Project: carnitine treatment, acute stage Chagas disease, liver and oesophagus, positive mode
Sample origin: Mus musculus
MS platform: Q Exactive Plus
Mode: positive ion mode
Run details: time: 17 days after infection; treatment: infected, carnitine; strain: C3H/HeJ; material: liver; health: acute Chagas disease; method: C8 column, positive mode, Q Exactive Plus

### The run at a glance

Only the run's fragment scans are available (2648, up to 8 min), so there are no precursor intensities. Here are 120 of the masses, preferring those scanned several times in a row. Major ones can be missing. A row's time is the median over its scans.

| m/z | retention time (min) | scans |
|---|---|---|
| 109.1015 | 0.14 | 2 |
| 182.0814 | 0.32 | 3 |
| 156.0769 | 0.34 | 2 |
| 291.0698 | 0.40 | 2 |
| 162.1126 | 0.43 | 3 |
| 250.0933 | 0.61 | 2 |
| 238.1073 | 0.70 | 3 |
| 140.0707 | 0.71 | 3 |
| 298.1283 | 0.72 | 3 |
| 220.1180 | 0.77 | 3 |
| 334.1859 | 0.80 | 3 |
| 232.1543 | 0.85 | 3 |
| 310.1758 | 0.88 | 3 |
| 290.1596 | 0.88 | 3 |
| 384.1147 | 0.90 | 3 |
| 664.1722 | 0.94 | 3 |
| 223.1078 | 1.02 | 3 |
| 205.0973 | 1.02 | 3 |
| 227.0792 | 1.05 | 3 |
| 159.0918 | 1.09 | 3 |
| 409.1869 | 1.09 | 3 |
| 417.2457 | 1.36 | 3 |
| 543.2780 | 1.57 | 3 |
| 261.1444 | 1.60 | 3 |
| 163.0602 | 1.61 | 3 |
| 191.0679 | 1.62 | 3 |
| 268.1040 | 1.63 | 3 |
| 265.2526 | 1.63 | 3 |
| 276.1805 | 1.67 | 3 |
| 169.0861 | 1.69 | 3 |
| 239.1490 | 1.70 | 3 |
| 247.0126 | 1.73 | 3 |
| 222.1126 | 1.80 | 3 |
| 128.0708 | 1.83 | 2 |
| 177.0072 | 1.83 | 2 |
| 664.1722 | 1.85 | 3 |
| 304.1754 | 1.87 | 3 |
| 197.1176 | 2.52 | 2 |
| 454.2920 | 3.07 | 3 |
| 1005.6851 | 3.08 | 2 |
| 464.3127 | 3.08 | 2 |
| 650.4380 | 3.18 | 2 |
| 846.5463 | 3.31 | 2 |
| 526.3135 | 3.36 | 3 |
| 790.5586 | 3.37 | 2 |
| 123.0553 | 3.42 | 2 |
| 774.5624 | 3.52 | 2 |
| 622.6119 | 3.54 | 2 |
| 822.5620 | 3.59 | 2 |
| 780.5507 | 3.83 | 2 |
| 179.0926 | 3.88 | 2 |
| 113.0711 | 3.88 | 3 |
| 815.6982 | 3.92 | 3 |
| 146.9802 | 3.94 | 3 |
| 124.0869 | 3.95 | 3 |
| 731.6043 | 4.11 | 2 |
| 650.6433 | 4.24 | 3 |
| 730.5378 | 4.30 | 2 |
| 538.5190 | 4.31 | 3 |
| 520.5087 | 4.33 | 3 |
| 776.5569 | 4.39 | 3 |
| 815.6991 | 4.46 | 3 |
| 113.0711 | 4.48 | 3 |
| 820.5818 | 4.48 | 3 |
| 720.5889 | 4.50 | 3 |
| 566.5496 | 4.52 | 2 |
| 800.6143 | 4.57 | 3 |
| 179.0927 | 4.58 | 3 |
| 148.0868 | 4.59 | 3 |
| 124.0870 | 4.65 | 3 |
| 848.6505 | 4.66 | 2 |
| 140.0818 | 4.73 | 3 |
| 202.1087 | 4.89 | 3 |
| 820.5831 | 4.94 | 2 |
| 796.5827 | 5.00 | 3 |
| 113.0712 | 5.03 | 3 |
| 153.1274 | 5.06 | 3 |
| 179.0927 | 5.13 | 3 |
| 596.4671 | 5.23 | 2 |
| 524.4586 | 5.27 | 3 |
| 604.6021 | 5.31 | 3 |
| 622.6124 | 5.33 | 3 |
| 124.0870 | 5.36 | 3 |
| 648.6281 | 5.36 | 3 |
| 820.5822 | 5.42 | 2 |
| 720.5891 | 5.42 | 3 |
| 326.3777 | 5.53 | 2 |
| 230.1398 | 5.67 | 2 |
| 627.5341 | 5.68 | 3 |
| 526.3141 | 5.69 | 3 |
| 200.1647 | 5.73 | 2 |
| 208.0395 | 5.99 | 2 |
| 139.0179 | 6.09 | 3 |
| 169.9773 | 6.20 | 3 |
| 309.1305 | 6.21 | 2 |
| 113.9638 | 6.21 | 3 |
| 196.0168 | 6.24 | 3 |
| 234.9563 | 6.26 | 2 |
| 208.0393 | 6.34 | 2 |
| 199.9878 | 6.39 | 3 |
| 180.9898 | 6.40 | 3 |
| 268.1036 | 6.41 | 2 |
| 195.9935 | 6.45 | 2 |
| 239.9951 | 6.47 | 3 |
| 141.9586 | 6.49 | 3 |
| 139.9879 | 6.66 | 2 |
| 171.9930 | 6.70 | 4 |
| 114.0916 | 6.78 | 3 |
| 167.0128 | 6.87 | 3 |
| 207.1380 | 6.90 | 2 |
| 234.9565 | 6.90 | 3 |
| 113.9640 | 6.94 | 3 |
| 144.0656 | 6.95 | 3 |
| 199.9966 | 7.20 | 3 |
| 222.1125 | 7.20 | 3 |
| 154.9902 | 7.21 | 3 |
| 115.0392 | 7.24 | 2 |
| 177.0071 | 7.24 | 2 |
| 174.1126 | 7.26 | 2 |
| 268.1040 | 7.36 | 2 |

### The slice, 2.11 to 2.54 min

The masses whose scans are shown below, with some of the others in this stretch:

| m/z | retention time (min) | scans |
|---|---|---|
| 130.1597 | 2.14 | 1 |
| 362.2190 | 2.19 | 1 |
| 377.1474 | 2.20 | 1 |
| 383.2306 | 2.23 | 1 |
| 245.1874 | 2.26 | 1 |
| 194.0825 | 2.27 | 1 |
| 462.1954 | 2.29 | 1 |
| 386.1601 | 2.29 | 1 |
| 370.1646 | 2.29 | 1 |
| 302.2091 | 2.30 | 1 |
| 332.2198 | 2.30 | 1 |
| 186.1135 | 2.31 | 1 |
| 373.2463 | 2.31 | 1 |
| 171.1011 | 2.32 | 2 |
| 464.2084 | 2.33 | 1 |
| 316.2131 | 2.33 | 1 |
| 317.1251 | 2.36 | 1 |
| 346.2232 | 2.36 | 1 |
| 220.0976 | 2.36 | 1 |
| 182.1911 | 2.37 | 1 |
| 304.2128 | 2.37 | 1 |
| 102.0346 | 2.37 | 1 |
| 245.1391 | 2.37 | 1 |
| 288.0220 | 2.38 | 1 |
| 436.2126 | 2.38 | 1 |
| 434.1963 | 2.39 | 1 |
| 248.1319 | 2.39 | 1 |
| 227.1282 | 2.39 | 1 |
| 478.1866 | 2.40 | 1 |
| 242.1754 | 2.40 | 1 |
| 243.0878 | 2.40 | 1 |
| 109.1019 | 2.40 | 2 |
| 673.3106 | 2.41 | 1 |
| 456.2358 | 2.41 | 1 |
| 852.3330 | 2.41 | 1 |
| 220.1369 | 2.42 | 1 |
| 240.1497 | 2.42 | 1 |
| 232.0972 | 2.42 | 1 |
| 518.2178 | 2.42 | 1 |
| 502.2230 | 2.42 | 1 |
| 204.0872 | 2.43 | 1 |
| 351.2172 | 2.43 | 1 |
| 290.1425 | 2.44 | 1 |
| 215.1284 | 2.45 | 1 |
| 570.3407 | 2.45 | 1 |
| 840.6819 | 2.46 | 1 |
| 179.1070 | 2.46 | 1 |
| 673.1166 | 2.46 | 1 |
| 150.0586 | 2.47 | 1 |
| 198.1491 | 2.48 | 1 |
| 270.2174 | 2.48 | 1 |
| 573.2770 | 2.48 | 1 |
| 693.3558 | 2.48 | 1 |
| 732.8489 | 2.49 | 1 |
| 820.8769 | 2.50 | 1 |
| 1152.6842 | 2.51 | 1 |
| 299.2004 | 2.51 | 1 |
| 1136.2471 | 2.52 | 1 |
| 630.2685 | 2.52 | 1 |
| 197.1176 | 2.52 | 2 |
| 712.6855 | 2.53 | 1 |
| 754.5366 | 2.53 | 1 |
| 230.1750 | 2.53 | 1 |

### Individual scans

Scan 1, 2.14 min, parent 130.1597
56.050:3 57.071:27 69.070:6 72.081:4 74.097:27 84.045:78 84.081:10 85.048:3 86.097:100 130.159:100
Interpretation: Ion formula C8H20N+; adduct and structure open. Likely class: Organonitrogen compounds.
Fragment ions:
57.071: C4H9+ (loss of C4H11N)
69.070: C5H9+
74.097: C4H12N+ (loss of C4H8)
86.097: C5H12N+ (loss of C3H8)
130.159: C8H20N+ (precursor)

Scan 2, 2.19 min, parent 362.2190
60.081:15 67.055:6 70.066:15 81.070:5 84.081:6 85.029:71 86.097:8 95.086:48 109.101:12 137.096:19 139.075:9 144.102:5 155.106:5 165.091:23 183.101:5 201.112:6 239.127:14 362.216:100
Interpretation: Lipid CAR 10:1;O3 (C17H31NO7, [M+H]+); chains and positions are not fixed.
Fragment ions:
60.081: C3H10N+
67.055: C5H7+
70.066: C4H8N+
81.070: C6H9+
84.081: C5H10N+
85.029: C4H5O2+
86.097: C5H12N+
95.086: C7H11+
109.101: C8H13+
137.096: C9H13O+
139.075: C8H11O2+
144.102: C7H14NO2+
155.106: C9H15O2+
165.091: C10H13O2+
183.101: C10H15O3+
362.216: C17H32NO7+ (precursor)

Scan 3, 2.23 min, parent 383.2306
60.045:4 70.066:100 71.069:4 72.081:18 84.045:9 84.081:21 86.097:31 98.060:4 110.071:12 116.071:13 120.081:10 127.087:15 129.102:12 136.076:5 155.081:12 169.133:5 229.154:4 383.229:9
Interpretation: C18H31N4O5+; most likely C18H30N4O5 as [M+H]+. No structure assigned. Likely class: Polypeptides.
Fragment ions:
70.066: C4H8N+
72.081: C4H10N+
84.045: C4H6NO+
84.081: C5H10N+
86.097: C5H12N+
110.071: C5H8N3+
116.071: C5H10NO2+
120.081: C8H10N+
127.087: C6H11N2O+
129.102: C6H13N2O+
136.076: C8H10NO+
155.081: C7H11N2O2+
169.133: C9H17N2O+
383.229: C18H31N4O5+ (precursor)

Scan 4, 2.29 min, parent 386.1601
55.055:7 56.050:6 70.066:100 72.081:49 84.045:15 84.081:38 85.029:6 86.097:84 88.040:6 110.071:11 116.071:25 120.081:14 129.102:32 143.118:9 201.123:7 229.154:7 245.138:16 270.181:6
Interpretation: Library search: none. No confident formula. Low-mass fragments fit 120.081 C8H10N+, 116.071 C5H10NO2+, 110.071 C5H8N3+, 88.040 C3H6NO2+, 86.097 C5H12N+, 85.029 C4H5O2+, 84.081 C5H10N+, 84.045 C4H6NO+, 72.081 C4H10N+, 70.066 C4H8N+, 56.050 C3H6N+, 55.055 C4H7+. Possible markers: 84.081 (lysine or pipecolate immonium), 84.045 (glutamate or glutamine fragment), 70.066 (proline immonium).

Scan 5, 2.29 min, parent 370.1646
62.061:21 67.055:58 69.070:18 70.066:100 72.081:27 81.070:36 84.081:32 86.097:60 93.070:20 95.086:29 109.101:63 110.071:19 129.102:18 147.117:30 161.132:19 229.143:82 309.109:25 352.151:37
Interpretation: Ion C21H24NO5+; neutral C21H23NO5, RDBE 11; structure open.
Fragment ions:
62.061: C2H8NO+
67.055: C5H7+
69.070: C5H9+
70.066: C4H8N+
72.081: C4H10N+
81.070: C6H9+
84.081: C5H10N+
86.097: C5H12N+
93.070: C7H9+
95.086: C7H11+
109.101: C8H13+
147.117: C11H15+
161.132: C12H17+

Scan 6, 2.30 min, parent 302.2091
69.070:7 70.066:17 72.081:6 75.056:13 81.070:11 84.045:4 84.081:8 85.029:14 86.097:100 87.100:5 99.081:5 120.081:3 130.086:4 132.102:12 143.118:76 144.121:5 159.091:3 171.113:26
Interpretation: C14H28N3O4+; most likely C14H27N3O4 as [M+H]+. No structure assigned.
Possible structures for C14H27N3O4 [M+H]+ (probability):
Gly-Ile-Ile, CCC(C)C(NC(=O)C(NC(=O)CN)C(C)CC)C(=O)O, p=17%
Gly-Leu-Ile, CCC(C)C(NC(=O)C(CC(C)C)NC(=O)CN)C(=O)O, p=5%
Gly-Ile-Leu, CCC(C)C(NC(=O)CN)C(=O)NC(CC(C)C)C(=O)O, p=4%
other, p=74%
Fragment ions:
69.070: C5H9+
70.066: C4H8N+
72.081: C4H10N+
75.056: C2H7N2O+
81.070: C6H9+
84.081: C5H10N+
85.029: C4H5O2+
86.097: C5H12N+
99.081: C6H11O+
132.102: C6H14NO2+
143.118: C7H15N2O+
171.113: C8H15N2O2+

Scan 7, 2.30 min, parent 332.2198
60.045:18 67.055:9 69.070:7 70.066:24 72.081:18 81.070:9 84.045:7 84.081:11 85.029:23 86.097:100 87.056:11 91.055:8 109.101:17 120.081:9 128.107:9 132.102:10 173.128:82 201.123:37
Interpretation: C15H30N3O5+; most likely C15H29N3O5 as [M+H]+. No structure assigned. Likely class: Carboxylic acids and derivatives.
Possible structures for C15H29N3O5 [M+H]+ (probability):
Ser-Ile-Ile, CCC(C)C(NC(=O)C(NC(=O)C(N)CO)C(C)CC)C(=O)O, p=6%
Ser-Leu-Leu, CC(C)CC(NC(=O)C(CC(C)C)NC(=O)C(N)CO)C(=O)O, p=5%
Ser-Leu-Ile, CCC(C)C(NC(=O)C(CC(C)C)NC(=O)C(N)CO)C(=O)O, p=4%
other, p=85%
Fragment ions:
60.045: C2H6NO+
67.055: C5H7+
69.070: C5H9+
70.066: C4H8N+
72.081: C4H10N+
81.070: C6H9+
84.045: C4H6NO+
84.081: C5H10N+
85.029: C4H5O2+
86.097: C5H12N+
87.056: C3H7N2O+
91.055: C7H7+
109.101: C8H13+
120.081: C8H10N+
128.107: C7H14NO+
132.102: C6H14NO2+
173.128: C8H17N2O2+
201.123: C9H17N2O3+

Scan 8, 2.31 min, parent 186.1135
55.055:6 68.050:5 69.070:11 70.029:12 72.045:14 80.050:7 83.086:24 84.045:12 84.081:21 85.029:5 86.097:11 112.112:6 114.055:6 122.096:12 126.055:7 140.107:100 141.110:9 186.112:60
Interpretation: Ion formula C9H16NO3+; adduct and structure open.
Possible structures for C9H15NO3 [M+H]+ (probability):
N-[(3E)-hept-3-enoyl]glycine, CCCC=CCC(=O)NCC(=O)O, p=28%
other, p=72%
Fragment ions:
55.055: C4H7+
68.050: C4H6N+
69.070: C5H9+
70.029: C3H4NO+
72.045: C3H6NO+
80.050: C5H6N+
83.086: C6H11+
84.045: C4H6NO+
84.081: C5H10N+
85.029: C4H5O2+
86.097: C5H12N+
112.112: C7H14N+ (loss of C2H2O3)
114.055: C5H8NO2+ (loss of C4H8O)
122.096: C8H12N+ (loss of CH2O2 + H2O)
126.055: C6H8NO2+ (loss of C3H8O)
140.107: C8H14NO+ (loss of CH2O2)
186.112: C9H16NO3+ (precursor)

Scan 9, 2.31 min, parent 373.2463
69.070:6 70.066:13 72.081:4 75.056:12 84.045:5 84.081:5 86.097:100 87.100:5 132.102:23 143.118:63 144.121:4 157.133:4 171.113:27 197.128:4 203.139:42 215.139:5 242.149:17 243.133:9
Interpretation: C17H33N4O5+; most likely C17H32N4O5 as [M+H]+. No structure assigned.
Fragment ions:
69.070: C5H9+
70.066: C4H8N+
75.056: C2H7N2O+
84.045: C4H6NO+
84.081: C5H10N+
86.097: C5H12N+
132.102: C6H14NO2+
143.118: C7H15N2O+
157.133: C8H17N2O+
171.113: C8H15N2O2+
197.128: C10H17N2O2+
203.139: C9H19N2O3+
215.139: C10H19N2O3+
242.149: C11H20N3O3+

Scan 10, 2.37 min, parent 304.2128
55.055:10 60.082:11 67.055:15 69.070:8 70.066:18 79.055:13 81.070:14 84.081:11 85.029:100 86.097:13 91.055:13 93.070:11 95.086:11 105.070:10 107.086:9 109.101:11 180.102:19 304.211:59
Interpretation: Level 3: CAR 8:0;O | C15H29NO5 | [M+H]+.
Fragment ions:
55.055: C4H7+
60.082: C3H10N+
67.055: C5H7+
69.070: C5H9+
70.066: C4H8N+
79.055: C6H7+
81.070: C6H9+
84.081: C5H10N+
85.029: C4H5O2+
86.097: C5H12N+
91.055: C7H7+
93.070: C7H9+
95.086: C7H11+
105.070: C8H9+
107.086: C8H11+
109.101: C8H13+
304.211: C15H30NO5+ (precursor)

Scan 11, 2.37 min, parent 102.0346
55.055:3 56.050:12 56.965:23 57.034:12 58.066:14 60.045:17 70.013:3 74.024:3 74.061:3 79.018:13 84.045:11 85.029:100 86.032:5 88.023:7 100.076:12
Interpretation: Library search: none. No confident formula.

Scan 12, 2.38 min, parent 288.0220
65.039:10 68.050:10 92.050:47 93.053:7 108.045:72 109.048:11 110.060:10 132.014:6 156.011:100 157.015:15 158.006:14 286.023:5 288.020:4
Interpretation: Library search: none. No confident formula. Low-mass fragments fit 108.045 C6H6NO+, 68.050 C4H6N+, 65.039 C5H5+.

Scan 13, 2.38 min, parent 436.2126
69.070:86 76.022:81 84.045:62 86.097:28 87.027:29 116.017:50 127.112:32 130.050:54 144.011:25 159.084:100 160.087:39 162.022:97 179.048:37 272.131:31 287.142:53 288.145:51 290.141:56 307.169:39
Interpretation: Ion formula probably C18H34N3O7S+. This scan alone may not settle the call.
Fragment ions:
69.070: C5H9+
76.022: C2H6NS+
84.045: C4H6NO+
86.097: C5H12N+
87.027: C4H7S+
116.017: C4H6NOS+
127.112: C8H15O+
130.050: C5H8NO3+
144.011: C5H6NO2S+
159.084: C8H15OS+
162.022: C5H8NO3S+
179.048: C5H11N2O3S+
272.131: C13H22NO3S+
287.142: C13H23N2O3S+
288.145: C13H22NO6+
307.169: C13H27N2O4S+

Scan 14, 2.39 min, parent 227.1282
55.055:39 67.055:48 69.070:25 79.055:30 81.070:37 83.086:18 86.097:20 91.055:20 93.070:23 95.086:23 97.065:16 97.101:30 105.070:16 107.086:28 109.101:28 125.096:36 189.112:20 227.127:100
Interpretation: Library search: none. No confident formula. Neutral losses: C5H8O4 to 95.086, C6H10O4 to 81.070. Low-mass fragments fit 109.101 C8H13+, 107.086 C8H11+, 105.070 C8H9+, 97.101 C7H13+, 97.065 C6H9O+, 95.086 C7H11+, 93.070 C7H9+, 91.055 C7H7+, 86.097 C5H12N+, 83.086 C6H11+, 81.070 C6H9+, 79.055 C6H7+, 69.070 C5H9+, 67.055 C5H7+, 55.055 C4H7+. Possible markers: 91.055 (benzyl or tropylium), 86.097 (leucine or isoleucine immonium).

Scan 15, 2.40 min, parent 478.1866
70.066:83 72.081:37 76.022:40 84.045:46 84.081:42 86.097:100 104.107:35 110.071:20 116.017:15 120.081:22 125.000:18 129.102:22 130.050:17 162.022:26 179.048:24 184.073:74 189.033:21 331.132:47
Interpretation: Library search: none. No confident formula. Low-mass fragments fit 130.050 C5H8NO3+, 120.081 C8H10N+, 110.071 C5H8N3+, 104.107 C5H14NO+, 86.097 C5H12N+, 84.081 C5H10N+, 84.045 C4H6NO+, 72.081 C4H10N+, 70.066 C4H8N+. Possible markers: 120.081 (phenylalanine immonium), 110.071 (histidine immonium), 104.107 (choline).

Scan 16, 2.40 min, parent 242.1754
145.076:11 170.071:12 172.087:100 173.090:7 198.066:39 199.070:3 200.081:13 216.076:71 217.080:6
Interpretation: Ion formula probably C13H24NO3+. This scan alone may not settle the call. Much of the strong signal is not assigned to this ion.

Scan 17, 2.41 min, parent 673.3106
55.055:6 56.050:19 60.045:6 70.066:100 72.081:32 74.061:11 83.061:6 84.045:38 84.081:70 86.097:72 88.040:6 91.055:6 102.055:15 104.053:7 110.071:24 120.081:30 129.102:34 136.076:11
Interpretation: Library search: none. Candidate ion formulas, none certain: C38H45N2O9+ 0.09. Low-mass fragments fit 120.081 C8H10N+, 110.071 C5H8N3+, 102.055 C4H8NO2+, 91.055 C7H7+, 88.040 C3H6NO2+, 86.097 C5H12N+, 84.081 C5H10N+, 84.045 C4H6NO+, 83.061 C4H7N2+, 74.061 C3H8NO+, 72.081 C4H10N+, 70.066 C4H8N+, 60.045 C2H6NO+, 56.050 C3H6N+, 55.055 C4H7+. Possible markers: 120.081 (phenylalanine immonium), 110.071 (histidine immonium), 84.081 (lysine or pipecolate immonium).

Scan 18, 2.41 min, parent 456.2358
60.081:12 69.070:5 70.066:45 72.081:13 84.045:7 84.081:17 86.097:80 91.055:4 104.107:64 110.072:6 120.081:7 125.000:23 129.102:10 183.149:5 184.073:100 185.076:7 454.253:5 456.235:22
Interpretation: Tentatively the lipid LPC 11:1;O2 (C19H38NO9P, [M+H]+).
Fragment ions:
60.081: C3H10N+
69.070: C5H9+
70.066: C4H8N+
72.081: C4H10N+
84.045: C4H6NO+
84.081: C5H10N+
86.097: C5H12N+
91.055: C7H7+
104.107: C5H14NO+
120.081: C8H10N+
125.000: C2H6O4P+
184.073: C5H15NO4P+
456.235: C19H39NO9P+ (precursor)

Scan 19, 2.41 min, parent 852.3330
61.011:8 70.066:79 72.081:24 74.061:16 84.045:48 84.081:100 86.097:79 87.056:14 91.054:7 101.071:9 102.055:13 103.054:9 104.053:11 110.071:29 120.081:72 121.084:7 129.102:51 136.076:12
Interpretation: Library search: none. No confident formula. Low-mass fragments fit 120.081 C8H10N+, 110.071 C5H8N3+, 103.054 C8H7+, 102.055 C4H8NO2+, 101.071 C4H9N2O+, 91.054 C7H7+, 87.056 C3H7N2O+, 86.097 C5H12N+, 84.081 C5H10N+, 84.045 C4H6NO+, 74.061 C3H8NO+, 72.081 C4H10N+, 70.066 C4H8N+. Possible markers: 120.081 (phenylalanine immonium), 110.071 (histidine immonium), 86.097 (leucine or isoleucine immonium).

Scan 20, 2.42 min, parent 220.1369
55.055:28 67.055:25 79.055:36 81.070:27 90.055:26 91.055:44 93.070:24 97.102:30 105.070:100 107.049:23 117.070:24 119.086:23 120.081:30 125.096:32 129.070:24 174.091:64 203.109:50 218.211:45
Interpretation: Ion formula probably C10H22NO2S+. This spectrum alone may not be enough to confirm it.
Fragment ions:
55.055: C4H7+
67.055: C5H7+
79.055: C6H7+
81.070: C6H9+
90.055: C3H8NO2+
91.055: C7H7+
93.070: C7H9+
97.102: C7H13+
105.070: C8H9+
107.049: C7H7O+
117.070: C9H9+
119.086: C9H11+
120.081: C8H10N+
125.096: C8H13O+

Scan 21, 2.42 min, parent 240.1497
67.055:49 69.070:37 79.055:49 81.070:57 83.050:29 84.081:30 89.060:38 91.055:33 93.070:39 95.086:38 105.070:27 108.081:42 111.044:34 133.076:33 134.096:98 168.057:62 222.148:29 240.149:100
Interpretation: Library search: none. No confident formula. Low-mass fragments fit 134.096 C9H12N+, 133.076 C8H9N2+, 108.081 C7H10N+, 105.070 C8H9+, 95.086 C7H11+, 93.070 C7H9+, 91.055 C7H7+, 81.070 C6H9+, 79.055 C6H7+, 67.055 C5H7+. Possible markers: 91.055 (benzyl or tropylium).

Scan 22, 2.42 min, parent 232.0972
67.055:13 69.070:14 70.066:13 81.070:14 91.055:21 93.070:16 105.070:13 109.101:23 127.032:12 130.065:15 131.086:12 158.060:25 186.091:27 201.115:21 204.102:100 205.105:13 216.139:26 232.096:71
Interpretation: Ion formula probably C13H14NO3+. This spectrum alone may not be enough to confirm it.
Fragment ions:
67.055: C5H7+
69.070: C5H9+
70.066: C4H8N+
81.070: C6H9+
91.055: C7H7+
93.070: C7H9+
105.070: C8H9+
130.065: C9H8N+
131.086: C10H11+
158.060: C10H8NO+ (loss of C3H6O2)
186.091: C12H12NO+ (loss of CH2O2)
204.102: C12H14NO2+ (loss of CO)
232.096: C13H14NO3+ (precursor)

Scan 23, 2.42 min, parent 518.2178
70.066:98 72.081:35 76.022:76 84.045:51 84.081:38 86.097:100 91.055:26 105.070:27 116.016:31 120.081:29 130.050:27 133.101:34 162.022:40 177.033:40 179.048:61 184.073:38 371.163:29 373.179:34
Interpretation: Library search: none. No confident formula. Low-mass fragments fit 133.101 C10H13+, 130.050 C5H8NO3+, 120.081 C8H10N+, 105.070 C8H9+, 91.055 C7H7+, 86.097 C5H12N+, 84.081 C5H10N+, 84.045 C4H6NO+, 72.081 C4H10N+, 70.066 C4H8N+. Possible markers: 120.081 (phenylalanine immonium), 91.055 (benzyl or tropylium), 84.081 (lysine or pipecolate immonium).

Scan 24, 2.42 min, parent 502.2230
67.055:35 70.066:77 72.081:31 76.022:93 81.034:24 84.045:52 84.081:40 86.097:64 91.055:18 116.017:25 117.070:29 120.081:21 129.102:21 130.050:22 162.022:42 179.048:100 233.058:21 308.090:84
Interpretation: Ion formula probably C22H36N3O8S+.
Fragment ions:
67.055: C5H7+
70.066: C4H8N+
72.081: C4H10N+
76.022: C2H6NS+
81.034: C5H5O+
84.045: C4H6NO+
84.081: C5H10N+
86.097: C5H12N+
91.055: C7H7+
116.017: C4H6NOS+
117.070: C9H9+
120.081: C8H10N+
129.102: C6H13N2O+
130.050: C5H8NO3+
162.022: C5H8NO3S+
179.048: C5H11N2O3S+

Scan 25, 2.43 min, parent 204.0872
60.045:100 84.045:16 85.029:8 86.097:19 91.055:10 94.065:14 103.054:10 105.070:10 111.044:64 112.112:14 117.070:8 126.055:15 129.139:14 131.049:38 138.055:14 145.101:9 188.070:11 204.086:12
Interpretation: Ion formula C8H14NO5+; adduct and structure open. This scan alone may not settle the call.
Possible structures for C8H15NO6 [M+H-H2O]+ (probability):
N-Acetyl-glucopyranosylamine, CC(=O)NC1OC(CO)C(O)C(O)C1O, p=8%
N-acetylglucosamine, CC(=O)NC1C(O)OC(CO)C(O)C1O, p=3%
other, p=89%
Fragment ions:
60.045: C2H6NO+
84.045: C4H6NO+
85.029: C4H5O2+
86.097: C5H12N+
91.055: C7H7+
94.065: C6H8N+
111.044: C6H7O2+ (loss of C2H7NO3)
126.055: C6H8NO2+ (loss of C2H6O3)
138.055: C7H8NO2+
204.086: C8H14NO5+ (precursor)

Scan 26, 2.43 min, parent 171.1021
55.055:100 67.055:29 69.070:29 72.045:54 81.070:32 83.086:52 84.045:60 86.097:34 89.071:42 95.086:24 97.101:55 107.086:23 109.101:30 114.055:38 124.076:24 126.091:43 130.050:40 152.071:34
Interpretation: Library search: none. No confident formula. Neutral losses: CH2O2 + H2O to 107.086, C2H2O3 to 97.101. Low-mass fragments fit 114.055 C5H8NO2+, 109.101 C8H13+, 107.086 C8H11+, 97.101 C7H13+, 95.086 C7H11+, 83.086 C6H11+, 81.070 C6H9+, 69.070 C5H9+, 67.055 C5H7+, 55.055 C4H7+.

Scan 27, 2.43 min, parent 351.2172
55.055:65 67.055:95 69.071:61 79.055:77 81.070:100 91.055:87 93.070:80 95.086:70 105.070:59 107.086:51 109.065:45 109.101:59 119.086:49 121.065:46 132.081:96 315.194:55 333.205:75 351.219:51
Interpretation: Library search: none. Candidate ion formulas, none certain: C21H27N4O+ 0.28. Low-mass fragments fit 132.081 C9H10N+, 119.086 C9H11+, 109.101 C8H13+, 109.065 C7H9O+, 107.086 C8H11+, 105.070 C8H9+, 95.086 C7H11+, 93.070 C7H9+, 91.055 C7H7+, 81.070 C6H9+, 79.055 C6H7+, 69.071 C5H9+, 67.055 C5H7+, 55.055 C4H7+. Possible markers: 91.055 (benzyl or tropylium).

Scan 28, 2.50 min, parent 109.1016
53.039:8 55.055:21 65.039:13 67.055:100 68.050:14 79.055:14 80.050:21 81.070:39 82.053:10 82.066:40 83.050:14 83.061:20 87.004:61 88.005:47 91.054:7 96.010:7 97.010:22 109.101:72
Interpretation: Ion formula probably C8H13+. This scan alone may not settle the call.

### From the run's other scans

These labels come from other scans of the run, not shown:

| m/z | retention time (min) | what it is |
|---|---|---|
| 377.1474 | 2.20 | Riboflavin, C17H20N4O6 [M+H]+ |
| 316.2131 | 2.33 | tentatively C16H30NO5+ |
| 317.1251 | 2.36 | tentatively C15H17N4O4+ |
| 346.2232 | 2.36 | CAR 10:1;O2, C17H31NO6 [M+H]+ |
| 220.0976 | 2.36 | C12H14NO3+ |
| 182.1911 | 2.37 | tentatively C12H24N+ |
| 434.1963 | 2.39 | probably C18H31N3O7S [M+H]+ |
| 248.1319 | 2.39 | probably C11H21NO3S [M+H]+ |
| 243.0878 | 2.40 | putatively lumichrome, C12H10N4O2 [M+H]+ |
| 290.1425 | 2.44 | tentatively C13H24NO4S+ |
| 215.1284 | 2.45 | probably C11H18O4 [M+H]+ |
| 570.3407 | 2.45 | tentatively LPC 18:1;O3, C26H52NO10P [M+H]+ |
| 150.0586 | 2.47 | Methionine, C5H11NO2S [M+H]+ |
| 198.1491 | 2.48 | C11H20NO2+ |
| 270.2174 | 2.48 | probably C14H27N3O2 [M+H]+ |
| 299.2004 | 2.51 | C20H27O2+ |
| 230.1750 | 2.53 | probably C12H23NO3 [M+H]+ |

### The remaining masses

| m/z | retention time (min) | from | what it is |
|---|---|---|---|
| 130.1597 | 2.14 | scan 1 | C8H20N+ |
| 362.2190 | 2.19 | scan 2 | CAR 10:1;O3, C17H31NO7 [M+H]+ |
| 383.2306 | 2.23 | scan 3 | probably C18H30N4O5 [M+H]+ |
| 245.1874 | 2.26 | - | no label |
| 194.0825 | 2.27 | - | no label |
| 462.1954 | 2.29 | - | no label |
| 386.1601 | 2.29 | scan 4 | no label |
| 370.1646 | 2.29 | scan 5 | C21H24NO5+ |
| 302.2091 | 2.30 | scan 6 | probably C14H27N3O4 [M+H]+ |
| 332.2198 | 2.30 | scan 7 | probably C15H29N3O5 [M+H]+ |
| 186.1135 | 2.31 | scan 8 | C9H16NO3+ |
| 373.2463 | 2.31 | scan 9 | probably C17H32N4O5 [M+H]+ |
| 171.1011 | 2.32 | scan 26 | no label |
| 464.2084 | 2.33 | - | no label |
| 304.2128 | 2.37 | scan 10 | CAR 8:0;O, C15H29NO5 [M+H]+ |
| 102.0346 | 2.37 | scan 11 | no label |
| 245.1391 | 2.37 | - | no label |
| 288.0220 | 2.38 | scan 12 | no label |
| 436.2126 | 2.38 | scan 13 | tentatively C18H34N3O7S+ |
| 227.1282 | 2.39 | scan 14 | no label |
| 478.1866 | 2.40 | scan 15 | no label |
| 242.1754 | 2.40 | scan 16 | tentatively C13H24NO3+ (the spectrum may be mixed) |
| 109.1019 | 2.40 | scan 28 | tentatively C8H13+ |
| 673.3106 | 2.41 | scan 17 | no label |
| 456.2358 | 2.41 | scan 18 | tentatively LPC 11:1;O2, C19H38NO9P [M+H]+ |
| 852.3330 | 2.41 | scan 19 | no label |
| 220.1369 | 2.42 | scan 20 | tentatively C10H22NO2S+ |
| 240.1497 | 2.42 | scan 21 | no label |
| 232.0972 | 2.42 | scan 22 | tentatively C13H14NO3+ |
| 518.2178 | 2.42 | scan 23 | no label |
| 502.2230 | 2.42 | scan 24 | tentatively C22H36N3O8S+ |
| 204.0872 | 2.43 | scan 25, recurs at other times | probably C8H14NO5+ (perhaps background, or a peak's tail) |
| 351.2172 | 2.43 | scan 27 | no label |
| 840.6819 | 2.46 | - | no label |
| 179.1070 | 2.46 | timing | probably [M+H-2H2O]+ of the molecule that gives 215.1284 (C11H18O4) |
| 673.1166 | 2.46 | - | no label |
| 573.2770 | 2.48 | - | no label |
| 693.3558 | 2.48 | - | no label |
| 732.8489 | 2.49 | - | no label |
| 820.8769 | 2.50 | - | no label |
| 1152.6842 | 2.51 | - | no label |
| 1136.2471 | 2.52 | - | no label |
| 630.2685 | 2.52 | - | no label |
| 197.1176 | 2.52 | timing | probably [M+H-H2O]+ of the molecule that gives 215.1284 (C11H18O4) |
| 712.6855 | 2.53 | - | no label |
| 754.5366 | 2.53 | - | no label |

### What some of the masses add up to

- At 2.45 min, 3 masses probably come from one molecule, C11H18O4: 215.1284 [M+H]+, 197.1176 [M+H-H2O]+ and 179.1070 [M+H-2H2O]+.